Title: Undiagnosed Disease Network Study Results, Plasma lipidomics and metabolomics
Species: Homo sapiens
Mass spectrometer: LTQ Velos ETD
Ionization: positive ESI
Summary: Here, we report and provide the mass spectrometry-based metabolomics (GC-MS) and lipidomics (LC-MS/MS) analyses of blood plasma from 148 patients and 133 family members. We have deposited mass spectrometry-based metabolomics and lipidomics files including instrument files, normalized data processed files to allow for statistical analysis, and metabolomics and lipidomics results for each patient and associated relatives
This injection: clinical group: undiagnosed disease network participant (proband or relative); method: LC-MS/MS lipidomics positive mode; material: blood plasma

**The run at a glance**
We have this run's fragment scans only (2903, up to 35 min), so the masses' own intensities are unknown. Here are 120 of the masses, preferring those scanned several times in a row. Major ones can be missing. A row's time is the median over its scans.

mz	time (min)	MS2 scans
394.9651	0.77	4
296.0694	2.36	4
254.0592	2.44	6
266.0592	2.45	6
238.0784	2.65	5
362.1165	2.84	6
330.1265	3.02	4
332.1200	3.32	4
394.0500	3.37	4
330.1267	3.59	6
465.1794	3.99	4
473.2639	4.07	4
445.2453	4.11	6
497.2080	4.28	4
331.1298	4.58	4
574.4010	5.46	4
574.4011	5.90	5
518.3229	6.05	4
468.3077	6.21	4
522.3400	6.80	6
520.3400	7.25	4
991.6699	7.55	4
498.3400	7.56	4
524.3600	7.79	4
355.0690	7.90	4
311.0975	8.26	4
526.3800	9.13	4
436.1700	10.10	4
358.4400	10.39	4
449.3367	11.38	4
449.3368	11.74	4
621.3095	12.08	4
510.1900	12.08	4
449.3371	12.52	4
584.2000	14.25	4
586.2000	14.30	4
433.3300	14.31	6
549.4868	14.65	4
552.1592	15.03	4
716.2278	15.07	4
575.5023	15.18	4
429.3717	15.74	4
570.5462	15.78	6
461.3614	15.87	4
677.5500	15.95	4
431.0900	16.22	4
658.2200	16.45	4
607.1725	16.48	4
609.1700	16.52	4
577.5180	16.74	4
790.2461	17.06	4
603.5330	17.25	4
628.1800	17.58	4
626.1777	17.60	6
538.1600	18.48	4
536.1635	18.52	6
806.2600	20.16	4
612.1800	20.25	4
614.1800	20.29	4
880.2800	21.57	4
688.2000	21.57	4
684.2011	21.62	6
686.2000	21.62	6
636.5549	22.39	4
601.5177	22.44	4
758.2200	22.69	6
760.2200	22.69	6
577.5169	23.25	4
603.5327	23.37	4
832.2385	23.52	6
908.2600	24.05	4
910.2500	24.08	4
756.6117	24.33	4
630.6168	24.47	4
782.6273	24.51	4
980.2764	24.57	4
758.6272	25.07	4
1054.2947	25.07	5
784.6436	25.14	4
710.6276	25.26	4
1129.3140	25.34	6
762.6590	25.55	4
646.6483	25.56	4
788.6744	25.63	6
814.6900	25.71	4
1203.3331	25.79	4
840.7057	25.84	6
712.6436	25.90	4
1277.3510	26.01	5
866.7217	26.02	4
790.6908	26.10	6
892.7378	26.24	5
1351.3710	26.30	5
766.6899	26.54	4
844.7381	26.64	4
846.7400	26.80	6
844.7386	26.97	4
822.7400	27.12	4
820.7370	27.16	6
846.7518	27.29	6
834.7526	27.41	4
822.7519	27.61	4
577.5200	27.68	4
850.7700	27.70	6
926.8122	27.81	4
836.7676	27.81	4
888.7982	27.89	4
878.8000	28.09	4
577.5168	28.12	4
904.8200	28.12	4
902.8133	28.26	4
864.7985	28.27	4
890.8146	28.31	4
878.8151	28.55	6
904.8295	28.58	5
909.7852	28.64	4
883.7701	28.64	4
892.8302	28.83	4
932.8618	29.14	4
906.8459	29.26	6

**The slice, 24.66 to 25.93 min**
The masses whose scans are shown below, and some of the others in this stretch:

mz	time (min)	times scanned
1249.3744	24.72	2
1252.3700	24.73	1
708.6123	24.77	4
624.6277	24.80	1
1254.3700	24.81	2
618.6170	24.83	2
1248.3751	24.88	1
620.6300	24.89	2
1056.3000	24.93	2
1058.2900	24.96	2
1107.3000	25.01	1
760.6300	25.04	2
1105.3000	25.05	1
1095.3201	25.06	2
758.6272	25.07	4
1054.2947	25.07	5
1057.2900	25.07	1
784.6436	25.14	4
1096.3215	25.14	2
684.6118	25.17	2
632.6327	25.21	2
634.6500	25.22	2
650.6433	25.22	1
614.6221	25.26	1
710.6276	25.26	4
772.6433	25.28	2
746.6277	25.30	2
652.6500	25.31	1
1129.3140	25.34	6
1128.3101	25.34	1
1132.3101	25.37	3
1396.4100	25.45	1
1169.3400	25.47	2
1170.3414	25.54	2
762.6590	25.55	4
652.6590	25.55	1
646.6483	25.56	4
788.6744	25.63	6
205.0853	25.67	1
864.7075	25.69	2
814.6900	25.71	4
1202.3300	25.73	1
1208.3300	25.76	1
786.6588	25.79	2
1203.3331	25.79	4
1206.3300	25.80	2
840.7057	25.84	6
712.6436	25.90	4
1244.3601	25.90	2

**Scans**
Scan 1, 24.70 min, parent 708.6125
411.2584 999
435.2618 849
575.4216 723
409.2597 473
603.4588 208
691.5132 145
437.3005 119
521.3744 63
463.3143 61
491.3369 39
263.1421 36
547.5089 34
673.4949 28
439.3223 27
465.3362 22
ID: Ion formula C43H82NO6+; adduct and structure open. A better scan would help confirm this. Some main peaks are unassigned, so the spectrum may be mixed.

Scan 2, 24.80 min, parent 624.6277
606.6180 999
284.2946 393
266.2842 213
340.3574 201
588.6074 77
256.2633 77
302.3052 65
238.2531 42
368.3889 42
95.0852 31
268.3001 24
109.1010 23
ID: Assigned product ions: 606.6180 C40H80NO2+, 284.2946 C18H38NO+, 266.2842 C18H36N+. Cer 40:0;O2, C40H81NO3, [M+H]+ (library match). Belongs to ceramide.

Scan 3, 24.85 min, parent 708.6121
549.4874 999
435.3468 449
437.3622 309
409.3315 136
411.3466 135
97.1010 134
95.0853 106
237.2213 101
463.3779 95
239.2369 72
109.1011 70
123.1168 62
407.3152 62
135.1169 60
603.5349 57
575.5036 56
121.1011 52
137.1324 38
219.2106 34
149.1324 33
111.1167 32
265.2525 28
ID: Fragment formulas: 549.4874 C35H65O4+, 437.3622 C27H49O4+, 435.3468 C27H47O4+, 409.3315 C25H45O4+. triacylglycerol; TG 40:2; C43H78O6; [M+NH4]+. Sum composition; the individual chains are not resolved.

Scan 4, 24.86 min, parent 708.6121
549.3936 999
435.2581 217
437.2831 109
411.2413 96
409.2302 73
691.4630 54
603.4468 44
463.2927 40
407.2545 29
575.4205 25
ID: Ion formula C43H82NO6+; adduct and structure open. A better scan would help confirm this. Some main peaks are unassigned, so the spectrum may be mixed.

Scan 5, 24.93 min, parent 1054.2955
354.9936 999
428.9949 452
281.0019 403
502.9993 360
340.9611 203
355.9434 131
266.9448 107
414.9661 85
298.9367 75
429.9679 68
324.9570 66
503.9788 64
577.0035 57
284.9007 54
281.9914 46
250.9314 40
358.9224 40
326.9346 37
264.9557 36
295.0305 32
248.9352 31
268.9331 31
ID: Likely siloxane background ion. A better scan would help confirm this.

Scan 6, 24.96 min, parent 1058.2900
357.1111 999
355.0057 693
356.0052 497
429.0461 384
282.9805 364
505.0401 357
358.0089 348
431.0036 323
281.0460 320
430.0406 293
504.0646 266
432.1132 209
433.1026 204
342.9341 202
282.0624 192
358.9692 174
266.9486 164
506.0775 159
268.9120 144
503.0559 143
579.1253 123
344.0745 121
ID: Likely siloxane background ion. A better scan would help confirm this.

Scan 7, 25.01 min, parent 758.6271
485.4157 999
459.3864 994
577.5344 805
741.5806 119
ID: Ion formula C47H84NO6+; adduct and structure open. A better scan would help confirm this.

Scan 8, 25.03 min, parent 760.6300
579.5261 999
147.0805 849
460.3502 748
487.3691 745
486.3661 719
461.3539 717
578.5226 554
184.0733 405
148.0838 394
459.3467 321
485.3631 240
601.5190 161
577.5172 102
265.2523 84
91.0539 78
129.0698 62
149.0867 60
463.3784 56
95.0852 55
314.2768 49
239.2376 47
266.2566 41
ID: By mass alone: 129.0698 C10H9+, 95.0852 C7H11+, 91.0539 C7H7+. Formula: undetermined. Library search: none.

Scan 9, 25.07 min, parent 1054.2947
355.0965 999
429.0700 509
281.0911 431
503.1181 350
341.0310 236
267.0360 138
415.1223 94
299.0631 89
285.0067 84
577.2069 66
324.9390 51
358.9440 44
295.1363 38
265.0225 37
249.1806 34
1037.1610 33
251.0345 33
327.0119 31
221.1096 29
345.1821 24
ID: Likely siloxane background ion. A better scan would help confirm this.

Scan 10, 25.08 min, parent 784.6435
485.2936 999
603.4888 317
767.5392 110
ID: Ion formula C49H86NO6+; adduct and structure open. A better scan would help confirm this. Some main peaks are unassigned, so the spectrum may be mixed.

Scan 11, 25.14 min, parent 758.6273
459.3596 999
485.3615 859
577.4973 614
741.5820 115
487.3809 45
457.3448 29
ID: Best ion formula, uncertain: C47H84NO6+. A better scan would help confirm this.

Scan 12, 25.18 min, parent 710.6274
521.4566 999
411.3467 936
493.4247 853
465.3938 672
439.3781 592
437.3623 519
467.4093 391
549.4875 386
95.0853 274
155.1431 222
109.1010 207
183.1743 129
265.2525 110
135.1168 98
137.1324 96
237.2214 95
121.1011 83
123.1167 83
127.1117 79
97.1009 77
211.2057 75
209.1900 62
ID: Assigned product ions: 521.4566 C33H61O4+, 493.4247 C31H57O4+, 411.3467 C25H47O4+. Lipid: TG 40:1 (C43H80O6, [M+NH4]+).

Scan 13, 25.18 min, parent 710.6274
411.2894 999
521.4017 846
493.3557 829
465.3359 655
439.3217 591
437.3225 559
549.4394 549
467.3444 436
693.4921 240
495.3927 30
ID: Ion formula C43H84NO6+; adduct and structure open. A better scan would help confirm this. Some main peaks are unassigned, so the spectrum may be mixed.

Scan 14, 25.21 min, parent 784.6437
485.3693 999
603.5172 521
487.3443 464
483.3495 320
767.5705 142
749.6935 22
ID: Best ion formula, uncertain: C47H87NNaO6+. Another ion of the same compound would help confirm this.

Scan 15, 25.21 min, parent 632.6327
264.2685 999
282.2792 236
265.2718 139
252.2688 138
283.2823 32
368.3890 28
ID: Peaks explained: 282.2792 C18H36NO+, 264.2685 C18H34N+. Ion formula C42H82NO2+; adduct and structure open. Likely class: Sphingolipids.

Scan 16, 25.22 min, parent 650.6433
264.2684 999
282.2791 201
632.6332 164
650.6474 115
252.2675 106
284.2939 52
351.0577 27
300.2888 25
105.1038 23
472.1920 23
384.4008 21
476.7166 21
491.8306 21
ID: Assigned ions: 632.6332 C42H82NO2+, 284.2939 C18H38NO+, 282.2791 C18H36NO+, 264.2684 C18H34N+, 252.2675 C17H34N+. [M+H]+ of Cer 18:1;O2/24:0, C42H83NO3 (rule-based lipid annotation). Double-bond positions are not determined.

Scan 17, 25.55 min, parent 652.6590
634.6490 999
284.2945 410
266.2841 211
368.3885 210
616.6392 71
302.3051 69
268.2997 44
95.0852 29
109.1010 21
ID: The precursor loses H2O (water) to 634.6490. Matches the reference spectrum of Cer 42:0;O2: C42H85NO3, ion [M+H]+. Belongs to ceramide.

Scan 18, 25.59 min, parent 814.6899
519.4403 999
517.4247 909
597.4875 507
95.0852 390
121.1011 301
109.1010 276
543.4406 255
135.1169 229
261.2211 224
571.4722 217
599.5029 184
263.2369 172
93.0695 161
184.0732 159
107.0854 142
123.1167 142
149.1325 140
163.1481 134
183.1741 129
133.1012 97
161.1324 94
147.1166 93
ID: [M+NH4]+ of TG 48:5, C51H88O6 (rule-based lipid annotation).

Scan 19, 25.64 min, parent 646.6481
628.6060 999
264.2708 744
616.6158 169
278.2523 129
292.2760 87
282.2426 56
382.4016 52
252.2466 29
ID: Ion formula C43H84NO2+; adduct and structure open. A better scan would help confirm this. Some main peaks are unassigned, so the spectrum may be mixed.

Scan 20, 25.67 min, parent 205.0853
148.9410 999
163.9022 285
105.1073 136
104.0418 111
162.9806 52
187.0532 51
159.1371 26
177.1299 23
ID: Best ion formula, uncertain: C12H13O3+. A better scan would help confirm this. Some main peaks are unassigned, so the spectrum may be mixed.

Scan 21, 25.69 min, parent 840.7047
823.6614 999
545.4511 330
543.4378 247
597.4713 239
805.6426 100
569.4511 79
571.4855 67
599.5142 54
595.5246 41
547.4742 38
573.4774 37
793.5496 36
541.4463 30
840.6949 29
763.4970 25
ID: Best ion formula, uncertain: C53H94NO6+.

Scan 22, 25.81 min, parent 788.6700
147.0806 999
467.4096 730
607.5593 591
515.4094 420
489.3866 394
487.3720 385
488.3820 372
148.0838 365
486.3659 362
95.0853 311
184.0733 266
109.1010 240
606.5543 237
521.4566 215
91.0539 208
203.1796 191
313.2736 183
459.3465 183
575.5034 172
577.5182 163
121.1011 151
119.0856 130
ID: Fragment formulas: 467.4096 C29H55O4+, 147.0806 C10H11O+. Level 3: TG 46:4 | C49H86O6 | [M+NH4]+.

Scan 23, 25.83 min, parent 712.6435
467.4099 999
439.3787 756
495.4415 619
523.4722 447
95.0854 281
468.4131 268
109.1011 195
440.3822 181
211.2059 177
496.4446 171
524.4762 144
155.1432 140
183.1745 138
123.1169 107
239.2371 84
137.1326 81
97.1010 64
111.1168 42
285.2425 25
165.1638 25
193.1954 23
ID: Assigned ions: 523.4722 C33H63O4+, 495.4415 C31H59O4+, 467.4099 C29H55O4+, 439.3787 C27H51O4+, 109.1011 C8H13+, 95.0854 C7H11+. [M+NH4]+ of TG 40:0, C43H82O6 (rule-based lipid annotation).

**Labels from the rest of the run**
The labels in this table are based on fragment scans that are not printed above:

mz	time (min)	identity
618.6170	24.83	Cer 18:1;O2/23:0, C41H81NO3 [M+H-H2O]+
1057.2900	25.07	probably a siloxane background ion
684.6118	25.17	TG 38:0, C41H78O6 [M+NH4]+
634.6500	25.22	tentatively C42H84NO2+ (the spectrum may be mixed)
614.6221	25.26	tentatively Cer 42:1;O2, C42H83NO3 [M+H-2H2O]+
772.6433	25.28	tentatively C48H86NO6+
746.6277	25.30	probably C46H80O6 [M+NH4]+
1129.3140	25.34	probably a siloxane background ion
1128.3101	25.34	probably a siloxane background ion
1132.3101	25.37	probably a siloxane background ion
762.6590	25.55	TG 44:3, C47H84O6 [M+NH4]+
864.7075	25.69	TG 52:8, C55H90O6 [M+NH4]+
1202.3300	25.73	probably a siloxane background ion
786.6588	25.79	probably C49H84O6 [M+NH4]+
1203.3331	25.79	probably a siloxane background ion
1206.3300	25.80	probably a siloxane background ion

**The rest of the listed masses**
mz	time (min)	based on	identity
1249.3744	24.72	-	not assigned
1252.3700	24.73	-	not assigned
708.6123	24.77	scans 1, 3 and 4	TG 40:2, C43H78O6 [M+NH4]+
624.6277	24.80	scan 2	putatively Cer 40:0;O2, C40H81NO3 [M+H]+
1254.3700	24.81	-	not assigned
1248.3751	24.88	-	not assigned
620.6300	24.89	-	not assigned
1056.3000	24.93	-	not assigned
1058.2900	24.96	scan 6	probably a siloxane background ion
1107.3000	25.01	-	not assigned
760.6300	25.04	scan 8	not assigned
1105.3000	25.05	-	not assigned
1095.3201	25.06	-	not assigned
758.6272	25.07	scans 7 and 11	probably C47H84NO6+
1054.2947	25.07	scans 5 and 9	probably a siloxane background ion
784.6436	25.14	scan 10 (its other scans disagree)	probably C49H86NO6+ (the spectrum may be mixed)
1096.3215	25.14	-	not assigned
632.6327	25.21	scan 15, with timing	probably [M+H-H2O]+ of the molecule that gives 650.6433 (Cer 18:1;O2/24:0)
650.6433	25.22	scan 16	Cer 18:1;O2/24:0, C42H83NO3 [M+H]+
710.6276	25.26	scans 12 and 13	TG 40:1, C43H80O6 [M+NH4]+
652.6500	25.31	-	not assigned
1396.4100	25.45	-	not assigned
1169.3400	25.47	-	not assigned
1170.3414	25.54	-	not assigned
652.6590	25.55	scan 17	putatively Cer 42:0;O2, C42H85NO3 [M+H]+
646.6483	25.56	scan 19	probably C43H84NO2+ (the spectrum may be mixed)
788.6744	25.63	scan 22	TG 46:4, C49H86O6 [M+NH4]+
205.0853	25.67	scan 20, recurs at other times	tentatively C12H13O3+ (the spectrum may be mixed) (perhaps background, or a peak's tail)
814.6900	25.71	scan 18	TG 48:5, C51H88O6 [M+NH4]+
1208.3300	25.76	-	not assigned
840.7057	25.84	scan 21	tentatively C53H94NO6+
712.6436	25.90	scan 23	TG 40:0, C43H82O6 [M+NH4]+
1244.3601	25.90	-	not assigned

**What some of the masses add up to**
- At 25.22 min, 2 masses probably come from one molecule, Cer 18:1;O2/24:0 (C42H83NO3): 650.6433 [M+H]+ and 632.6327 [M+H-H2O]+.